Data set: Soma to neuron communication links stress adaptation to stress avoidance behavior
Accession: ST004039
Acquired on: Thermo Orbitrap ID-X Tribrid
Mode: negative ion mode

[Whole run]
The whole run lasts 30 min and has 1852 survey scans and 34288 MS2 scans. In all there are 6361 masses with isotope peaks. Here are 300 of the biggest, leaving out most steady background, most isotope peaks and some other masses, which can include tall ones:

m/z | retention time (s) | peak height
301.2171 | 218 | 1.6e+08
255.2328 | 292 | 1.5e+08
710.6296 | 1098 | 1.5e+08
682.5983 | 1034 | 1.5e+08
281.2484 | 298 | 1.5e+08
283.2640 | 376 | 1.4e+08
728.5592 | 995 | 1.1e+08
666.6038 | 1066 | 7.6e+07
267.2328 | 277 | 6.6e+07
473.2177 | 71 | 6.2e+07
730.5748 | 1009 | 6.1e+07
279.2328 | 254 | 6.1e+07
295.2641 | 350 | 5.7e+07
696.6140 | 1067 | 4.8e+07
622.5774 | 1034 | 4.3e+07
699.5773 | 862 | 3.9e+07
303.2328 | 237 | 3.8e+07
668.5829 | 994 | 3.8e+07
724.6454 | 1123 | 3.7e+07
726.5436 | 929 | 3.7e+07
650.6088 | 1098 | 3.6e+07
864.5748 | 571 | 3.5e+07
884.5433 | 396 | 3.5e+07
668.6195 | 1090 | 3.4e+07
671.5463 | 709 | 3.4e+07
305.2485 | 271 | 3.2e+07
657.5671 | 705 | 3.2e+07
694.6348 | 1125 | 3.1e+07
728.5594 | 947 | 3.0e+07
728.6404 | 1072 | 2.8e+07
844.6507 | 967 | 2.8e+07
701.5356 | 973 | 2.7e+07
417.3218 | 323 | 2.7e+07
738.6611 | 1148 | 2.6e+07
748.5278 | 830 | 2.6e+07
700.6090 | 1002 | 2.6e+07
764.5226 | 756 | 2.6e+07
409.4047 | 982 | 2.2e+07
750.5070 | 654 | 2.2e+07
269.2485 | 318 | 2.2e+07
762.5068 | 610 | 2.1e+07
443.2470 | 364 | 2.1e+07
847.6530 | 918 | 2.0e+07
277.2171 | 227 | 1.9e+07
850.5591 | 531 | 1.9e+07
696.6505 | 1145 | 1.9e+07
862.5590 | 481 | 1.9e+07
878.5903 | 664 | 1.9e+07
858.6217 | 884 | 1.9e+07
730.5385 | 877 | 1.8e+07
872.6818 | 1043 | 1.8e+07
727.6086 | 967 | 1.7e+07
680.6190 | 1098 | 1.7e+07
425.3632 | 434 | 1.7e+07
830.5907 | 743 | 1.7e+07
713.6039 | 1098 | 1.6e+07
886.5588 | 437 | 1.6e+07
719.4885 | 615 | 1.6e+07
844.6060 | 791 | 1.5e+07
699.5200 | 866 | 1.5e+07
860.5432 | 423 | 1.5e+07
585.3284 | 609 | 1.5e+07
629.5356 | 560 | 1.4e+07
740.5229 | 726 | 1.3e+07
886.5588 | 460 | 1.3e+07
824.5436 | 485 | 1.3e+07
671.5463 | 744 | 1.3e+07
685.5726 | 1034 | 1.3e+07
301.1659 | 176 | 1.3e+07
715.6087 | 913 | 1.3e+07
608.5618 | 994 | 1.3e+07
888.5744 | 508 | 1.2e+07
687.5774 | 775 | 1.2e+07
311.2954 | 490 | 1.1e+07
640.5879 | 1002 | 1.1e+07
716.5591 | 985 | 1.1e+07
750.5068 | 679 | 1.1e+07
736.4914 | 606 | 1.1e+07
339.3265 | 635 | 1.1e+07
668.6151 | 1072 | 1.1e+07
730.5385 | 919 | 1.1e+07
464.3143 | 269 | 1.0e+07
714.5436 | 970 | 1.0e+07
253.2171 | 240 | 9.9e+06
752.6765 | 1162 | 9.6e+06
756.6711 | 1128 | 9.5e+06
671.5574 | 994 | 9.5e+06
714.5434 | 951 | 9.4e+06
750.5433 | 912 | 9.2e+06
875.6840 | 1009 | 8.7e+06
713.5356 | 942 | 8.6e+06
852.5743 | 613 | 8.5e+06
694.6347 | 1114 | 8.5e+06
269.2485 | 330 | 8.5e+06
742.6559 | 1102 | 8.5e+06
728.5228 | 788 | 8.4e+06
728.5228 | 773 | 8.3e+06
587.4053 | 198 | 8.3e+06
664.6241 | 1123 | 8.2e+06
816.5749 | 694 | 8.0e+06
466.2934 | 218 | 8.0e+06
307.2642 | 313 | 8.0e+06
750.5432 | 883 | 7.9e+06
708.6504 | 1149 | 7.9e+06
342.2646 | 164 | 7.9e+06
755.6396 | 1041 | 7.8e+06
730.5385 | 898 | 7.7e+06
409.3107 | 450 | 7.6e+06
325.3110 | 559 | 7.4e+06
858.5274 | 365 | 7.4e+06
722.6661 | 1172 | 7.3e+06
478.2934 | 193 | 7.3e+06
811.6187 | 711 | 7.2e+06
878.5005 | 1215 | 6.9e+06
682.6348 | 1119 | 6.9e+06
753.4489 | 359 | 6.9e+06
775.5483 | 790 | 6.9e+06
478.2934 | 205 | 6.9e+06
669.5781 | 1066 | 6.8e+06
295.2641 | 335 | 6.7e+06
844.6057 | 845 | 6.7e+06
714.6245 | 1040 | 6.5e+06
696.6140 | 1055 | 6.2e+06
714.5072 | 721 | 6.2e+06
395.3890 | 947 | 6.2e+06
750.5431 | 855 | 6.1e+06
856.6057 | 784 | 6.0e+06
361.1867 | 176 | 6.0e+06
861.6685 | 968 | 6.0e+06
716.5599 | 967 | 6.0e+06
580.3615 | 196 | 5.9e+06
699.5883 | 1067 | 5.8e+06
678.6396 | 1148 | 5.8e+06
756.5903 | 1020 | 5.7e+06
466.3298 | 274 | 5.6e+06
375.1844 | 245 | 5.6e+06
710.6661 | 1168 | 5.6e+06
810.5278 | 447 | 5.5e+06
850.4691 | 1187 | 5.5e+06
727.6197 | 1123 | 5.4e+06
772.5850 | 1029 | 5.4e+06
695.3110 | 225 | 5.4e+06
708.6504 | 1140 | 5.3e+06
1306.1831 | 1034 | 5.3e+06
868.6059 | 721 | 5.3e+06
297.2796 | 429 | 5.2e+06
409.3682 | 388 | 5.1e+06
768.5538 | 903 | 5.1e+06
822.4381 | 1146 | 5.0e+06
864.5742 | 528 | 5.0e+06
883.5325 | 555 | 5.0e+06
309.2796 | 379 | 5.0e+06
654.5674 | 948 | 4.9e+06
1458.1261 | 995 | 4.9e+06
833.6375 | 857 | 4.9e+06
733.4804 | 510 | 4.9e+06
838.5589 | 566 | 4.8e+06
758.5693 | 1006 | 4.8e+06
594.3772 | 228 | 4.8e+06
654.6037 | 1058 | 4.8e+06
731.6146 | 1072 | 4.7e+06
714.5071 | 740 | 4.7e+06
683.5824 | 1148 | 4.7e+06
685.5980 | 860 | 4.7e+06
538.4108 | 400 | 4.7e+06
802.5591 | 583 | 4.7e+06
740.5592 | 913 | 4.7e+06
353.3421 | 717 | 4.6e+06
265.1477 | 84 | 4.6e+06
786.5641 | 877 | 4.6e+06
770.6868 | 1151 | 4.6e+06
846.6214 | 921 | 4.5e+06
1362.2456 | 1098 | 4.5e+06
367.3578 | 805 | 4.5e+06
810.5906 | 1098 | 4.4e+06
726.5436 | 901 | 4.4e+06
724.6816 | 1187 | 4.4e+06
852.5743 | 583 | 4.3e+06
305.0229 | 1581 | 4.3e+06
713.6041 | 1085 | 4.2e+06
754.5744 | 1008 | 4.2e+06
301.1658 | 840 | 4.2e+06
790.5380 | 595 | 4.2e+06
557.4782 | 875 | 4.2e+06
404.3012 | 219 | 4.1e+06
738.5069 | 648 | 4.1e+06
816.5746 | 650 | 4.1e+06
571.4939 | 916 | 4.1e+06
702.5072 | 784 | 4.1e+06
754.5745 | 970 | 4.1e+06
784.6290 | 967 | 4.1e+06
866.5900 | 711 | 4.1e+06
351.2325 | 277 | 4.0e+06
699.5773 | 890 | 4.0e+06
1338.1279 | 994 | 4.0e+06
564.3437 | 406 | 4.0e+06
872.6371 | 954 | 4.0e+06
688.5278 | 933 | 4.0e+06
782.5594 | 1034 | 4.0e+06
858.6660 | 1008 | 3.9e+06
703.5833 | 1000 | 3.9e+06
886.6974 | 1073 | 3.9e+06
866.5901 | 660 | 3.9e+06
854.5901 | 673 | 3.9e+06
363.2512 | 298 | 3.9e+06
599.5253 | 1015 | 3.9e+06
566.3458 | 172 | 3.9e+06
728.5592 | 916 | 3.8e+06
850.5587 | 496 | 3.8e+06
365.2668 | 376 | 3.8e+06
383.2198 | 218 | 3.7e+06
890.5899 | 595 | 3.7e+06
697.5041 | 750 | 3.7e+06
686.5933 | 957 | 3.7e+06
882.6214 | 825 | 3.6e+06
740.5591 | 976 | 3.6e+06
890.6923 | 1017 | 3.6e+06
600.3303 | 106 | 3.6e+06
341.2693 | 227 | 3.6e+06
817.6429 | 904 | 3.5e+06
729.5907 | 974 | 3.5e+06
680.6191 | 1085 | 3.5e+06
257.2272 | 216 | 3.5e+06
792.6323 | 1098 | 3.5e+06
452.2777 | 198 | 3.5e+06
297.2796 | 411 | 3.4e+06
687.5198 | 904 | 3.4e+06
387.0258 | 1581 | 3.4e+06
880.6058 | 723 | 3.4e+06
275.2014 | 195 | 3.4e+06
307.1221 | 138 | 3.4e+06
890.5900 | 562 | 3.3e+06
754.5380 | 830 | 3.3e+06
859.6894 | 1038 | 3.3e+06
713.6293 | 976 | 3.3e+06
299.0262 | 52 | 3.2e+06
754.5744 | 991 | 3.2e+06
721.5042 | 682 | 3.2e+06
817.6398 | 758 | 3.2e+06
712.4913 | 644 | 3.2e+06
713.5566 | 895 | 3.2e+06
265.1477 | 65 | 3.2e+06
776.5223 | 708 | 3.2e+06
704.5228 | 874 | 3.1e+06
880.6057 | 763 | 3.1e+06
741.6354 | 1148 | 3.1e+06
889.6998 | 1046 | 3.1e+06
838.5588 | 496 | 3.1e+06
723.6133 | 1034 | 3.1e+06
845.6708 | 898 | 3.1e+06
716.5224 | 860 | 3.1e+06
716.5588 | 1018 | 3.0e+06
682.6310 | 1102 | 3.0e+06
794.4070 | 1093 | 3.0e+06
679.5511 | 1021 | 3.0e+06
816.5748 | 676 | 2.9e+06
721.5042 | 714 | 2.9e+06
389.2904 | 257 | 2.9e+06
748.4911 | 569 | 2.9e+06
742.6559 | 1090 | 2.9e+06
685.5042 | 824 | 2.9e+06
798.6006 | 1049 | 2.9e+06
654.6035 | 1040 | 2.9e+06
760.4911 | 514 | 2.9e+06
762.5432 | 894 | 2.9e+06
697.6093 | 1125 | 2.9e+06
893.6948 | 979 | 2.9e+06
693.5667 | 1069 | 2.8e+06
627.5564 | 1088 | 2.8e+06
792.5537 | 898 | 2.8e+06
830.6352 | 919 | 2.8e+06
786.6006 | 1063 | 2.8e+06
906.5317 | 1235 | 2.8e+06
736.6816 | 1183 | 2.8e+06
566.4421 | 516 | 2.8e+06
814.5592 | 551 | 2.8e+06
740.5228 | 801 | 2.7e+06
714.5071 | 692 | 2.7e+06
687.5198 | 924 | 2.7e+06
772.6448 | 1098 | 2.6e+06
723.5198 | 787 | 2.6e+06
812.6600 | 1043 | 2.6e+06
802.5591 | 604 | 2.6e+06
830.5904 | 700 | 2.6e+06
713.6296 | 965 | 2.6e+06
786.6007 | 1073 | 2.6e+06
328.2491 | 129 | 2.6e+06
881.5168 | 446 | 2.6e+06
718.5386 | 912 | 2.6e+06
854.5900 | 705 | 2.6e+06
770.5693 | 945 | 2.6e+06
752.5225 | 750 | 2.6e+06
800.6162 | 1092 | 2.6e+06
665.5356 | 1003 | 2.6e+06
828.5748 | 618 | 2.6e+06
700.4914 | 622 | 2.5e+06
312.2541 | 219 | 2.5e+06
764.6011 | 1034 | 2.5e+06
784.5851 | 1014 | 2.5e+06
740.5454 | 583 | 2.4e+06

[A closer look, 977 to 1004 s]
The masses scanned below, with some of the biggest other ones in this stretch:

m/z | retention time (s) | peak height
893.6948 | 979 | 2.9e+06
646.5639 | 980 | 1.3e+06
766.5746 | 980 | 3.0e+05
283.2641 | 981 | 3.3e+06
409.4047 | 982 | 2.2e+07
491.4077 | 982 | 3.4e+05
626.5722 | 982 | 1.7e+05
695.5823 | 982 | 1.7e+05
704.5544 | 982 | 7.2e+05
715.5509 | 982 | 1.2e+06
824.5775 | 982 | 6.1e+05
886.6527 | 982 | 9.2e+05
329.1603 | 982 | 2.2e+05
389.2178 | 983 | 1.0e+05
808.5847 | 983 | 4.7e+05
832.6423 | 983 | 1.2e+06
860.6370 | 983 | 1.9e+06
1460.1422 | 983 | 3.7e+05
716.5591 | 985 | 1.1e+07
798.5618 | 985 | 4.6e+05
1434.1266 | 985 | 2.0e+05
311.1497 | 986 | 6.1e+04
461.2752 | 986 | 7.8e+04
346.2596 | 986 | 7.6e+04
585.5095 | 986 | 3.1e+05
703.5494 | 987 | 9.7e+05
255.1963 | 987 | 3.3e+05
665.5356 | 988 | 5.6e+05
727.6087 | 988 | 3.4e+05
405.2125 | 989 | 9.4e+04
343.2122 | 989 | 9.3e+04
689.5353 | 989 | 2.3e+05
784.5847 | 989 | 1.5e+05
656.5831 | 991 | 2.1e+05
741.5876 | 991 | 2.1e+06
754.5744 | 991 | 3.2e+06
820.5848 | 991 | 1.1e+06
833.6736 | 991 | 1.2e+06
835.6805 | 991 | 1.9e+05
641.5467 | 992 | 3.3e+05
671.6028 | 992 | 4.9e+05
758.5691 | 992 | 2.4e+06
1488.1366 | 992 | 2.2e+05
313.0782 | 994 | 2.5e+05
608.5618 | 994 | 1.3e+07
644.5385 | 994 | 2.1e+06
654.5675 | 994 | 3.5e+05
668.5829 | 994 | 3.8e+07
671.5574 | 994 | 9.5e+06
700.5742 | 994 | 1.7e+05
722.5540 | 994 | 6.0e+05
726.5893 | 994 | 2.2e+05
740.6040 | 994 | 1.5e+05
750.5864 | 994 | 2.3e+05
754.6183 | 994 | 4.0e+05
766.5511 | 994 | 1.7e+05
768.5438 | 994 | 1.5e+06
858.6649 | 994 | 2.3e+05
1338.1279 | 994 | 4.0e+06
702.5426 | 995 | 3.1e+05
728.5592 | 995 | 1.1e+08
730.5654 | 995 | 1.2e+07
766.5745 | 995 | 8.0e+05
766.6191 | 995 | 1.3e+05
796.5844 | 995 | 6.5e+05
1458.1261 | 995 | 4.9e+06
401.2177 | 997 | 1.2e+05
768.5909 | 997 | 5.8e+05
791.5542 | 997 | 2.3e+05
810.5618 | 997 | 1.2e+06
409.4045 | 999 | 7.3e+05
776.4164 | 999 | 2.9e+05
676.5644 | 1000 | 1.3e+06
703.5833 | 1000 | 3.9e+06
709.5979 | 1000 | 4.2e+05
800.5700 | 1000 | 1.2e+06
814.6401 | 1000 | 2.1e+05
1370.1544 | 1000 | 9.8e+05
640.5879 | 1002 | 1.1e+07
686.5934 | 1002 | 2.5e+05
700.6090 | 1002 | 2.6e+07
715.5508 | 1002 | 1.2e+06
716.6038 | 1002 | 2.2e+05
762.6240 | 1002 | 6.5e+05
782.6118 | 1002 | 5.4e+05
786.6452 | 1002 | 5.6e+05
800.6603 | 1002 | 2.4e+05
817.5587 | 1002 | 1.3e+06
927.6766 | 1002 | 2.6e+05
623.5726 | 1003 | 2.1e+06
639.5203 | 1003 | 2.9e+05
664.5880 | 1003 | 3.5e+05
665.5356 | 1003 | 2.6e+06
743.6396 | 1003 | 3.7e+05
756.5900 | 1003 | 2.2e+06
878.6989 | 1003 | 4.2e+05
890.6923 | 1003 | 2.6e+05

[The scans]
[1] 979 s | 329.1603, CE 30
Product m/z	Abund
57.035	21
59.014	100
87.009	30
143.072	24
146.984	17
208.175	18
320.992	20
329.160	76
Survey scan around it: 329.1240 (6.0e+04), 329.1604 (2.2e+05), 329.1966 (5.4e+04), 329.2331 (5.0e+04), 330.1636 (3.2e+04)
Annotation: The ion is C16H25O7-.
Annotated peaks: 57.035: C3H5O-; 59.014: C2H3O2-; 87.009: C3H3O3-; 143.072: C7H11O3- loss of C9H14O4; 329.160: C16H25O7- (precursor)

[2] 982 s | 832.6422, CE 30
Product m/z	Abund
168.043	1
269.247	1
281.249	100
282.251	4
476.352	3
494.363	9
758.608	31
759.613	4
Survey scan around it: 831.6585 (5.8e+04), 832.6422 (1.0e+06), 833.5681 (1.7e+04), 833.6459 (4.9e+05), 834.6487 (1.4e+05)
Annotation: Likely formula C44H88NO7P ([M+CH3COO]-, ion C46H91NO9P-).
Annotated peaks: 281.249: C18H33O2-; 494.363: C25H53NO6P-; 758.608: C43H85NO7P- loss of C3H6O2

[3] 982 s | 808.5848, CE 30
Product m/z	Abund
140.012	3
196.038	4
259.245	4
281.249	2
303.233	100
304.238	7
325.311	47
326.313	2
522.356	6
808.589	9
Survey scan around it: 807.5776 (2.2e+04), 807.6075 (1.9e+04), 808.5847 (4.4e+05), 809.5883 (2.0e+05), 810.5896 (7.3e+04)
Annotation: The fragments point to phosphatidylethanolamine: PE 20:4_21:0, C46H84NO8P, [M-H]-. Chain lengths come from the fragments; sn-positions and double-bond positions are open.
Annotated peaks: 303.233: C20H31O2-; 325.311: C21H41O2-; 522.356: C26H53NO7P-; 808.589: C46H83NO8P- (precursor)

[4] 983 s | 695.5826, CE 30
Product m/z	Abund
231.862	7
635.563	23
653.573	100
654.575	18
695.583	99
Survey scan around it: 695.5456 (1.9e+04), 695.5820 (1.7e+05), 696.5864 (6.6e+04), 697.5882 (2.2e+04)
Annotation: The ion is C42H79O7-.
Annotated peaks: 635.563: C40H75O5- loss of C2H4O2; 653.573: C40H77O6- loss of C2H2O; 695.583: C42H79O7- (precursor)

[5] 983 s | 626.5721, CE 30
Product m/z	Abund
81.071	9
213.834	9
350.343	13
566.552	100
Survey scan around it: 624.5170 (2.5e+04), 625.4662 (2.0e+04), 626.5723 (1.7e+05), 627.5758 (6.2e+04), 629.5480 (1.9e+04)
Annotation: The ion is C38H76NO5-.
Annotated peaks: 81.071: C6H9-; 350.343: C23H44NO-; 566.552: C36H72NO3- loss of C2H4O2

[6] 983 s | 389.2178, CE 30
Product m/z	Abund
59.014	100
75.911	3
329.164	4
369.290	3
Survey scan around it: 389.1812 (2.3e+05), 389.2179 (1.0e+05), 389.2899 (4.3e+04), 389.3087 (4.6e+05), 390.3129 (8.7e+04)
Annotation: Best ion formula, uncertain: C19H33O8-. The spectrum may be mixed.
Annotated peaks: 59.014: C2H3O2-

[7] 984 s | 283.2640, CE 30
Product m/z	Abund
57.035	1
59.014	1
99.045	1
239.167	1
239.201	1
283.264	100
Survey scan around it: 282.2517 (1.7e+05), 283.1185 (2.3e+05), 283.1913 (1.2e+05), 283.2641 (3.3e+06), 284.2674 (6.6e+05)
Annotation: The ion is C18H35O2-. Possibly formed in the source.
Annotated peaks: 57.035: C3H5O-; 59.014: C2H3O2-; 99.045: C5H7O2- loss of C13H28; 283.264: C18H35O2- (precursor)

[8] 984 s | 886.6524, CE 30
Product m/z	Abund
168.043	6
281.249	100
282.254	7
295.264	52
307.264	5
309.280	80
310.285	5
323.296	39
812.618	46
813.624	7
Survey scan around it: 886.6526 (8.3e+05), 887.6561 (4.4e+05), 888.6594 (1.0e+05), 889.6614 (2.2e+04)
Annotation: Fragments are those of a phosphatidylcholine. Mass fits PC 39:2, C47H90NO8P, as [M+CH3COO]-. Sum composition; the individual chains are not resolved.
Annotated peaks: 168.043: C4H11NO4P-; 281.249: C18H33O2-; 295.264: C19H35O2-; 307.264: C20H35O2-; 309.280: C20H37O2-; 323.296: C21H39O2-; 812.618: C46H87NO8P- loss of C3H6O2

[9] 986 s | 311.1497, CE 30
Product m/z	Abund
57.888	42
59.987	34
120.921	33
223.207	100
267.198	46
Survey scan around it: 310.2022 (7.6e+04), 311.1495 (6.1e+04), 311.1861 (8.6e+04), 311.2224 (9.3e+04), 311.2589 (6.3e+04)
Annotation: Best ion formula, uncertain: C16H23O6-. Another ion of the same compound would help confirm this. The spectrum may be mixed.

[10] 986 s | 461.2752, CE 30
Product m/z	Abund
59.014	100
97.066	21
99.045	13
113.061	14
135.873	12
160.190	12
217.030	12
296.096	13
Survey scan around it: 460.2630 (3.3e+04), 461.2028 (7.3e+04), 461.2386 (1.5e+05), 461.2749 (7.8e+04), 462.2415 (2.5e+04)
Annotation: Formula candidates: C23H41O9-, score 0.93. Under C23H41O9-: assigned ions: 113.061 C6H9O2-, 99.045 C5H7O2-, 97.066 C6H9O-, 59.014 C2H3O2-. The spectrum may be mixed.

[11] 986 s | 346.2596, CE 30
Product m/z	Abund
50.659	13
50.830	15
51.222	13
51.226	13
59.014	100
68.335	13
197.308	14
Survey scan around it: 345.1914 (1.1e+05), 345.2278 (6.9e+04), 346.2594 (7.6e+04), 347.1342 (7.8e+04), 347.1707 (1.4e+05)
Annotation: The ion is C18H36NO5-. A better scan would help confirm this.
Annotated peaks: 59.014: C2H3O2-

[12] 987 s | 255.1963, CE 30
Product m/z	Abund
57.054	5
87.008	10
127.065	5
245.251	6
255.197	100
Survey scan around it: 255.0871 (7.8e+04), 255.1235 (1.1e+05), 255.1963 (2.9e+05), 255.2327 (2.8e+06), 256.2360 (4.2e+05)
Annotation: Best ion formula, uncertain: C15H27O3-. The spectrum may be mixed.

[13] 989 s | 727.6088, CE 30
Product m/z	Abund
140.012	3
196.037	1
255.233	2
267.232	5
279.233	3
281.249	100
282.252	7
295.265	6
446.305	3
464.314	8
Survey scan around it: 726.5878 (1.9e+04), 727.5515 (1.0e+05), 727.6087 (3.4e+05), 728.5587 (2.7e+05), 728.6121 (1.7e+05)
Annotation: The ion is best explained as C43H83O8-.
Annotated peaks: 267.232: C17H31O2-; 281.249: C18H33O2-; 295.265: C19H35O2-

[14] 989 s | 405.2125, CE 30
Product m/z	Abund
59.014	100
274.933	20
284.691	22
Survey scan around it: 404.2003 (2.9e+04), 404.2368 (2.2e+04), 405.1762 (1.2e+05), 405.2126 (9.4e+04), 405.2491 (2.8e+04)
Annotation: Best ion formula, uncertain: C19H33O9-. The spectrum may be mixed.
Annotated peaks: 59.014: C2H3O2-

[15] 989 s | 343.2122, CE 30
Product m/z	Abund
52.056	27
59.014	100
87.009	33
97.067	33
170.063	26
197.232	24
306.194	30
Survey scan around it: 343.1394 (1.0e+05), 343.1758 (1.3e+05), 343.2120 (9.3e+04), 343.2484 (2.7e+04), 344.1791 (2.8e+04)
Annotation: Best ion formula, uncertain: C18H31O6-. The spectrum may be mixed.
Annotated peaks: 59.014: C2H3O2-; 87.009: C3H3O3-; 97.067: C6H9O-

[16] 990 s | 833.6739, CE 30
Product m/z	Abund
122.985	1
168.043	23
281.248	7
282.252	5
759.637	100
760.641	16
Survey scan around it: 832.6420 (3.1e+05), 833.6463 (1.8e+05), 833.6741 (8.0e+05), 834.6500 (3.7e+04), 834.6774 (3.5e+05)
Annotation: Likely the lipid SM 39:0;O2 (C44H91N2O6P, [M+CH3COO]-).
Annotated peaks: 168.043: C4H11NO4P-; 281.248: C18H33O2-; 759.637: C43H88N2O6P- loss of C3H6O2

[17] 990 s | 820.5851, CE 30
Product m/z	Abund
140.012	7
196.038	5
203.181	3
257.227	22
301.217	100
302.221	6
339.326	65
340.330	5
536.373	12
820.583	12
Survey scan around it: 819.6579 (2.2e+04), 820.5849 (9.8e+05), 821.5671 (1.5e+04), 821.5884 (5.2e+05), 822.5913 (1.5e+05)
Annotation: Lipid: PE 20:5_22:0 (C47H84NO8P, [M-H]-).
Annotated peaks: 140.012: C2H7NO4P-; 196.038: C5H11NO5P-; 257.227: C19H29-; 301.217: C20H29O2-; 339.326: C22H43O2-; 536.373: C27H55NO7P-; 820.583: C47H83NO8P- (precursor)

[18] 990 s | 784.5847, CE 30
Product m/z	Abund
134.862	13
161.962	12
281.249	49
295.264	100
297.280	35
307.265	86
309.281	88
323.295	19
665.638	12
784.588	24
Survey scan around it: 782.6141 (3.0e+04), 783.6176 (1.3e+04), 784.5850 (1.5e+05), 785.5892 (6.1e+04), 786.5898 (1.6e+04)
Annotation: Likely formula C44H84NO8P ([M-H]-, ion C44H83NO8P-).
Annotated peaks: 281.249: C18H33O2-; 295.264: C19H35O2-; 297.280: C19H37O2-; 307.265: C20H35O2-; 323.295: C21H39O2-; 784.588: C44H83NO8P- (precursor)

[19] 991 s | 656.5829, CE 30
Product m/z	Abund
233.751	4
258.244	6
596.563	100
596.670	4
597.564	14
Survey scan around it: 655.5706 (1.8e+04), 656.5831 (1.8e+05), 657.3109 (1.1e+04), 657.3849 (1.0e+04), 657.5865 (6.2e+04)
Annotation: Tentatively the lipid Cer 38:0;O3 (C38H77NO4, [M+HCOO]-).
Annotated peaks: 258.244: C15H32NO2-; 596.563: C37H74NO4- loss of C2H4O2

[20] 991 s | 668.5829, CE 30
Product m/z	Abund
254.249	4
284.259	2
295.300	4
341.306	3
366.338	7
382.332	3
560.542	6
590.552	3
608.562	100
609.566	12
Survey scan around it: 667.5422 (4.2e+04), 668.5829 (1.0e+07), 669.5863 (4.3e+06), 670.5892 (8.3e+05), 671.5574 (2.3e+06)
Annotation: The ion is C40H78NO6-.
Annotated peaks: 254.249: C16H32NO-; 295.300: C20H39O-; 366.338: C23H44NO2-; 560.542: C37H70NO2- loss of C3H8O4; 608.562: C38H74NO4- loss of C2H4O2

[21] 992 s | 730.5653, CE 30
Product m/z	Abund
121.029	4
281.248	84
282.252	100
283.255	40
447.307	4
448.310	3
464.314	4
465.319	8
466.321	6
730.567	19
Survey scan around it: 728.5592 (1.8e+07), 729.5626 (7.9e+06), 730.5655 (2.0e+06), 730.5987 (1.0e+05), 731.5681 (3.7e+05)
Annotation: Best ion formula, uncertain: C41H79NO7P-. The selected precursor is its M+2 isotope peak.

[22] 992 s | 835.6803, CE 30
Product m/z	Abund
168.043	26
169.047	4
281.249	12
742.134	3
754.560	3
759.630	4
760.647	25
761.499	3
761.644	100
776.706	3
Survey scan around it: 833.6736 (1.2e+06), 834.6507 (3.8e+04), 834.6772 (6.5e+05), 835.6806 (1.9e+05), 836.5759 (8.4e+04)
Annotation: Best ion formula, uncertain: C54H91O6-. A better scan would help confirm this.
Annotated peaks: 168.043: C8H8O4-•; 281.249: C18H33O2-; 759.630: C51H83O4- loss of C3H8O2; 761.644: C51H85O4- loss of C3H6O2

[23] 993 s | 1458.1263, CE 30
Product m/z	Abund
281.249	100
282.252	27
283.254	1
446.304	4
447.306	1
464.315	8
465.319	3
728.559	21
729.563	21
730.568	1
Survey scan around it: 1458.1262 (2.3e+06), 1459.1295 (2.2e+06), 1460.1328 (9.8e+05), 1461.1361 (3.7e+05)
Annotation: The ion is C82H159N2O14P2-. Another ion of the same compound would help confirm this.
Annotated peaks: 281.249: C18H33O2-; 464.315: C23H47NO6P-

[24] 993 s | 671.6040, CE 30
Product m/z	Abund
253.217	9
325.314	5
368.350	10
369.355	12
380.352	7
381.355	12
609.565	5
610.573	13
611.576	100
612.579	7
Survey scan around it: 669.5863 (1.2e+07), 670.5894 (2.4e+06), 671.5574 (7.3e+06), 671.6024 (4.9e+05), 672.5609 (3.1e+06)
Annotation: Best ion formula, uncertain: C40H80NO6-. The selected precursor is its M+1 isotope peak. The spectrum may be mixed.

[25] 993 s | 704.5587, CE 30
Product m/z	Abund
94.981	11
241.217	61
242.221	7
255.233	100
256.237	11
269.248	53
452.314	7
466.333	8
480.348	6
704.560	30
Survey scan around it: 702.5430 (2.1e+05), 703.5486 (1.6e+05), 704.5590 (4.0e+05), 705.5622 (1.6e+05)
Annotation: Likely formula C39H80NO7P ([M-H]-, ion C39H79NO7P-).
Annotated peaks: 241.217: C15H29O2-; 255.233: C16H31O2-; 269.248: C17H33O2-; 452.314: C22H47NO6P-; 704.560: C39H79NO7P- (precursor)

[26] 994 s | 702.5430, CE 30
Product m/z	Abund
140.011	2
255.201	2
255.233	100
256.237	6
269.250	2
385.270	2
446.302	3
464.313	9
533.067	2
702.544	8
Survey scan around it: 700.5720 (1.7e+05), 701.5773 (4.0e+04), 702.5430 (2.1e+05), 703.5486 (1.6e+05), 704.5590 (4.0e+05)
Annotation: Likely formula C39H78NO7P ([M-H]-, ion C39H77NO7P-).
Annotated peaks: 255.233: C16H31O2-; 464.313: C23H47NO6P-; 702.544: C39H77NO7P- (precursor)

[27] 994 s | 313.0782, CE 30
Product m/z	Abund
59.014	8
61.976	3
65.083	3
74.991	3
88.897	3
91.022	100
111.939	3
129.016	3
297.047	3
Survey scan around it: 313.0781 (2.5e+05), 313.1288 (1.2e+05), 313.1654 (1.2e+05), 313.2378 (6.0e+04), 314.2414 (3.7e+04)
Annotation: Formula candidates: C11H21O6S2-, score 0.42; C14H18ClN2O2S-, score 0.27. The spectrum may be mixed.

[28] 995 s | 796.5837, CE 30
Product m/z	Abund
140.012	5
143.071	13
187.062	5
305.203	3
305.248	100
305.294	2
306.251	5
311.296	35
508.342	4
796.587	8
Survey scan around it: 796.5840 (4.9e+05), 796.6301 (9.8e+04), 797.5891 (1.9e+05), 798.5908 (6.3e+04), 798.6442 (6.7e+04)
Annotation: Level 3: PE 20:0_20:3 | C45H84NO8P | [M-H]-. Double-bond positions are not determined.
Annotated peaks: 140.012: C2H7NO4P-; 143.071: C7H11O3-; 187.062: C8H11O5-; 305.248: C20H33O2-; 311.296: C20H39O2-; 796.587: C45H83NO8P- (precursor)

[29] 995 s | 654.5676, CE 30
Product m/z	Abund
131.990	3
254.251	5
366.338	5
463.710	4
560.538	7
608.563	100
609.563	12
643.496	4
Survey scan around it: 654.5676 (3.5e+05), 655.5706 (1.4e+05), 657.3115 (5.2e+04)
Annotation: Elutes with scan 20, and together they fit one molecule, C38H75NO4, as [M+CH3COO]- there and [M+HCOO]- here. The ion is then C39H76NO6-.
Annotated peaks: 366.338: C23H44NO2-; 608.563: C38H74NO4- loss of CH2O2

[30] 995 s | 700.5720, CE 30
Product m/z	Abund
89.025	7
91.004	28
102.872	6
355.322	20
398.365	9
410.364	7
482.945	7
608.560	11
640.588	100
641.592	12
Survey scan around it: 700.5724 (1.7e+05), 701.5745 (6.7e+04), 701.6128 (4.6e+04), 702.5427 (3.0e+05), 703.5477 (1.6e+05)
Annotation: Best ion formula, uncertain: C40H78NO8-.
Annotated peaks: 89.025: C3H5O3-; 91.004: C2H3O4-; 355.322: C22H43O3-; 410.364: C25H48NO3-; 608.560: C38H74NO4- loss of C2H4O4

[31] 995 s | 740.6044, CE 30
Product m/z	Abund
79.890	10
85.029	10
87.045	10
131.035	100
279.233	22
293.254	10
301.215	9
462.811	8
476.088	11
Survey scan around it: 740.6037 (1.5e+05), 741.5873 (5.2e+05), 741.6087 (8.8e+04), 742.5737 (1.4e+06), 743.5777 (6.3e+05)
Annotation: Best ion formula, uncertain: C43H82NO8-. Another ion of the same compound would help confirm this.
Annotated peaks: 85.029: C4H5O2-; 87.045: C4H7O2-; 131.035: C5H7O4-; 279.233: C18H31O2-

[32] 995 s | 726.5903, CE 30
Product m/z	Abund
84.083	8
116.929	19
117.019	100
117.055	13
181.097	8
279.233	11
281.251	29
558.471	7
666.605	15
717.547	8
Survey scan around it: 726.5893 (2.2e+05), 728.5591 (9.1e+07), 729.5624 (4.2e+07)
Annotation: Not annotated.

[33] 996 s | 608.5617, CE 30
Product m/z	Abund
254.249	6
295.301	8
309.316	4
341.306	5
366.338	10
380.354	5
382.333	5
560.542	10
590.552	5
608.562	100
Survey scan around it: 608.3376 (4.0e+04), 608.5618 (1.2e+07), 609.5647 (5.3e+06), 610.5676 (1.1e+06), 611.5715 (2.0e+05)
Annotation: Elutes with scan 20, and the two masses fit one molecule, C38H75NO4, as [M+CH3COO]- there and [M-H]- here. So this ion is probably C38H74NO4-.
Annotated peaks: 254.249: C16H32NO-; 295.301: C20H39O-; 309.316: C21H41O-; 341.306: C21H41O3-; 366.338: C23H44NO2-; 380.354: C24H46NO2-; 382.333: C23H44NO3-; 560.542: C37H70NO2- loss of CH4O2; 590.552: C38H72NO3- loss of H2O; 608.562: C38H74NO4- (precursor)

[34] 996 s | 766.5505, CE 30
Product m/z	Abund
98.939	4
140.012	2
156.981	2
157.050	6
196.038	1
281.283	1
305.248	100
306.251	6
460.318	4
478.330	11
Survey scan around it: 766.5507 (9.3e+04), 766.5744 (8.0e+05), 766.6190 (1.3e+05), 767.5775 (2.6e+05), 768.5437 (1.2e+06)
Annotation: Tentatively the lipid PE O-36:1 (C41H82NO7P, [M+Cl]-). Another ion of the same compound would help confirm this. The spectrum may be mixed.
Annotated peaks: 157.050: C7H9O4-; 305.248: C20H33O2-

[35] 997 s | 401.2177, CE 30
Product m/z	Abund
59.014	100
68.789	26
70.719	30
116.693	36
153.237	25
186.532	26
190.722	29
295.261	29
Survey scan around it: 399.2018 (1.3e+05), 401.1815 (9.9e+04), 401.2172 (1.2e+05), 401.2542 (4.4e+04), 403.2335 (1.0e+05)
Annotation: The ion is C20H33O8-. A better scan would help confirm this. Much of the strong signal is not assigned to this ion. The spectrum may be mixed.

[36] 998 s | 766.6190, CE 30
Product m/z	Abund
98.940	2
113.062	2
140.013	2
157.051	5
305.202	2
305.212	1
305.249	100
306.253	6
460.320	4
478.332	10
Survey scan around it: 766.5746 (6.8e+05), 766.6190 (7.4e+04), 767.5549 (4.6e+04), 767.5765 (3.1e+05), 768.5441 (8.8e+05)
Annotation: Tentatively the lipid HexCer 39:2;O2 (C45H85NO8, [M-H]-). The spectrum may be mixed.
Annotated peaks: 157.051: C7H9O4-; 305.249: C20H33O2-

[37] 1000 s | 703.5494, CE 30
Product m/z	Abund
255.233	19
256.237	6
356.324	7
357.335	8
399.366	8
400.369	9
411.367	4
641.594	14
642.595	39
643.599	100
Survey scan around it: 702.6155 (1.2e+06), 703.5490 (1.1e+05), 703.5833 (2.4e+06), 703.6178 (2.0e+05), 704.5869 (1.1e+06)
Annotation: Best ion formula, uncertain: C43H75O7-. A better scan would help confirm this. Much of the strong signal is not assigned to this ion. The spectrum may be mixed.

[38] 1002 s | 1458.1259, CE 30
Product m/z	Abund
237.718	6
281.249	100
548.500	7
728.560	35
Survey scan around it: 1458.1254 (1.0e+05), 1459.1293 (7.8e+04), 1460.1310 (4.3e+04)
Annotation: The ion is C82H159N2O14P2-. Class: Glycerophospholipids. Another ion of the same compound would help confirm this.
Annotated peaks: 281.249: C18H33O2-

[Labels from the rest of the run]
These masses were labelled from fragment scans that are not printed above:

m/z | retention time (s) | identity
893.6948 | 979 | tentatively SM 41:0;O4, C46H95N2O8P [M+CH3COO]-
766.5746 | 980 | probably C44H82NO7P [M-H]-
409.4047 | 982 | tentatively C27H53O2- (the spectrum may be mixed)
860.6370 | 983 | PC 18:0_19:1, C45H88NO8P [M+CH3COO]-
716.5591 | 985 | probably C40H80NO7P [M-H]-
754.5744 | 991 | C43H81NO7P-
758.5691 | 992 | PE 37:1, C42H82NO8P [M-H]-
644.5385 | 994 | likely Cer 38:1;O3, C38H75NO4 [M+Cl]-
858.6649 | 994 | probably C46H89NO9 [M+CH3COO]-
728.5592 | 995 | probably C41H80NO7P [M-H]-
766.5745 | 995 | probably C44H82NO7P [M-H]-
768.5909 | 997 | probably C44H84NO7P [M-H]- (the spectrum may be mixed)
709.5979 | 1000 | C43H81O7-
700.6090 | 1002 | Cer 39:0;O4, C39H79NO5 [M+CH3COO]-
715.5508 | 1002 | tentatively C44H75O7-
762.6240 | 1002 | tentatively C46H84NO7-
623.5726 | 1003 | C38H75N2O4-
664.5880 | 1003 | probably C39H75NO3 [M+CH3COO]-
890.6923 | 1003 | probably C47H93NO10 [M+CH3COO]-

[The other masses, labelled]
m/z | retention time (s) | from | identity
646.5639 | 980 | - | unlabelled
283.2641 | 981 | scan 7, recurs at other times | C18H35O2- (perhaps background, or a peak's tail)
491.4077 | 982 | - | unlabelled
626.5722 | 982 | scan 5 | C38H76NO5-
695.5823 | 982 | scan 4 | C42H79O7-
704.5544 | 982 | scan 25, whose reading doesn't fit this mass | unlabelled
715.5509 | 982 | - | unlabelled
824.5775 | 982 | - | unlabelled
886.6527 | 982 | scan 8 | PC 39:2, C47H90NO8P [M+CH3COO]-
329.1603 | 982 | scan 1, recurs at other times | C16H25O7- (perhaps background, or a peak's tail)
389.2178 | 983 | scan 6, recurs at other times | tentatively C19H33O8- (the spectrum may be mixed) (perhaps background, or a peak's tail)
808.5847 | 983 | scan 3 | PE 20:4_21:0, C46H84NO8P [M-H]-
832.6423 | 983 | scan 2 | probably C44H88NO7P [M+CH3COO]-
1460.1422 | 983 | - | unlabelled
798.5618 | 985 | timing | probably [M-H+CH3COONa]- of the molecule that gives 716.5591 (C40H80NO7P)
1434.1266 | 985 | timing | probably [2M-H]- of the molecule that gives 716.5591 (C40H80NO7P)
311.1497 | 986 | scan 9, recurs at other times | tentatively C16H23O6- (the spectrum may be mixed) (perhaps background, or a peak's tail)
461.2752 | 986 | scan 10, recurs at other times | unlabelled (perhaps background, or a peak's tail)
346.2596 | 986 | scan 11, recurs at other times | probably C18H36NO5- (perhaps background, or a peak's tail)
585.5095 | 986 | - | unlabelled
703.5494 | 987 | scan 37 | tentatively C43H75O7- (the spectrum may be mixed)
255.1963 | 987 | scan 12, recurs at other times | tentatively C15H27O3- (the spectrum may be mixed) (perhaps background, or a peak's tail)
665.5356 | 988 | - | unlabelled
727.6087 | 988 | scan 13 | C43H83O8-
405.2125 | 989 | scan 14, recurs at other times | tentatively C19H33O9- (the spectrum may be mixed) (perhaps background, or a peak's tail)
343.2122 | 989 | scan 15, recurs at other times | tentatively C18H31O6- (the spectrum may be mixed) (perhaps background, or a peak's tail)
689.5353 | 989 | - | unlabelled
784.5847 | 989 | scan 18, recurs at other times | probably C44H84NO8P [M-H]- (perhaps background, or a peak's tail)
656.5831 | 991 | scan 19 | tentatively Cer 38:0;O3, C38H77NO4 [M+HCOO]-
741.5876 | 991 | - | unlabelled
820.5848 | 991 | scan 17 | PE 20:5_22:0, C47H84NO8P [M-H]-
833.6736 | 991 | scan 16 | likely SM 39:0;O2, C44H91N2O6P [M+CH3COO]-
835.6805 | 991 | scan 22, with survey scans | probably an isotope peak of 833.6736, and not the ion that its scan alone suggests
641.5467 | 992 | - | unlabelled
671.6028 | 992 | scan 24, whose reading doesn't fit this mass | unlabelled
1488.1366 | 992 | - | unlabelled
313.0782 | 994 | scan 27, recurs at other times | unlabelled (perhaps background, or a peak's tail)
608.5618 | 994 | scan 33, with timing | probably [M-H]- of the molecule that gives 644.5385 (likely Cer 38:1;O3)
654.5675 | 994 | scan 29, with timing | probably [M+HCOO]- of the molecule that gives 644.5385 (likely Cer 38:1;O3)
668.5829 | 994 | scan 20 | C40H78NO6-
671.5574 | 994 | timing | probably [M+NO3]- of the molecule that gives 644.5385 (likely Cer 38:1;O3)
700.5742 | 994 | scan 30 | tentatively C40H78NO8-
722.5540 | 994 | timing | probably [M+CF3COO]- of the molecule that gives 644.5385 (likely Cer 38:1;O3)
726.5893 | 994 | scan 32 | unlabelled
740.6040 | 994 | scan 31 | tentatively C43H82NO8-
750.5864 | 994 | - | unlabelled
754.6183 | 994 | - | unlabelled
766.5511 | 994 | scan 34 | tentatively PE O-36:1, C41H82NO7P [M+Cl]- (the spectrum may be mixed)
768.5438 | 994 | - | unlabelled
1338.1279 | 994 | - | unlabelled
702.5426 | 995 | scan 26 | probably C39H78NO7P [M-H]-
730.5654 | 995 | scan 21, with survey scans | probably an isotope peak of 728.5592
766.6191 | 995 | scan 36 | tentatively HexCer 39:2;O2, C45H85NO8 [M-H]- (the spectrum may be mixed)
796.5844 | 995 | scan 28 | PE 20:0_20:3, C45H84NO8P [M-H]-
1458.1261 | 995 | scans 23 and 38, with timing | probably [2M-H]- of the molecule that gives 728.5592 (C41H80NO7P)
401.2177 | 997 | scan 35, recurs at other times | probably C20H33O8- (the spectrum may be mixed) (perhaps background, or a peak's tail)
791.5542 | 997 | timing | probably [M+NO3]- of the molecule that gives 728.5592 (C41H80NO7P)
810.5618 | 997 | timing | probably [M-H+CH3COONa]- of the molecule that gives 728.5592 (C41H80NO7P)
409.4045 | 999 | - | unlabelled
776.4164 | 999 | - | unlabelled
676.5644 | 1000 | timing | probably [M+Cl]- of the molecule that gives 700.6090 (Cer 39:0;O4)
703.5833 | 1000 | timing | probably [M+NO3]- of the molecule that gives 700.6090 (Cer 39:0;O4)
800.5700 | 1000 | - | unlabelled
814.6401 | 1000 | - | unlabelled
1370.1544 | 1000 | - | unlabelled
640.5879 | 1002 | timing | probably [M-H]- of the molecule that gives 700.6090 (Cer 39:0;O4)
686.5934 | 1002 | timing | probably [M+HCOO]- of the molecule that gives 700.6090 (Cer 39:0;O4)
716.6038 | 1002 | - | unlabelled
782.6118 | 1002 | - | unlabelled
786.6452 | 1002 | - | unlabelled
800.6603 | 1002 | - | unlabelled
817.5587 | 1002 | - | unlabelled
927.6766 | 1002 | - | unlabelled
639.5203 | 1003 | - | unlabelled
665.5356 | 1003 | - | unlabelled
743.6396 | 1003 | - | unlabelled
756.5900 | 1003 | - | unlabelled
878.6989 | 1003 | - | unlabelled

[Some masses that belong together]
- At 985 s, 3 masses probably come from one molecule, C40H80NO7P: 716.5591 [M-H]-, 798.5618 [M-H+CH3COONa]- and 1434.1266 [2M-H]-.
- At 994 s, 5 masses probably come from one molecule, likely Cer 38:1;O3 (C38H75NO4): 644.5385 [M+Cl]-, 608.5618 [M-H]-, 654.5675 [M+HCOO]-, 671.5574 [M+NO3]- and 722.5540 [M+CF3COO]-.
- At 995 s, 4 masses probably come from one molecule, C41H80NO7P: 728.5592 [M-H]-, 791.5542 [M+NO3]-, 810.5618 [M-H+CH3COONa]- and 1458.1261 [2M-H]-.
- At 1002 s, 5 masses probably come from one molecule, Cer 39:0;O4 (C39H79NO5): 700.6090 [M+CH3COO]-, 640.5879 [M-H]-, 686.5934 [M+HCOO]-, 676.5644 [M+Cl]- and 703.5833 [M+NO3]-.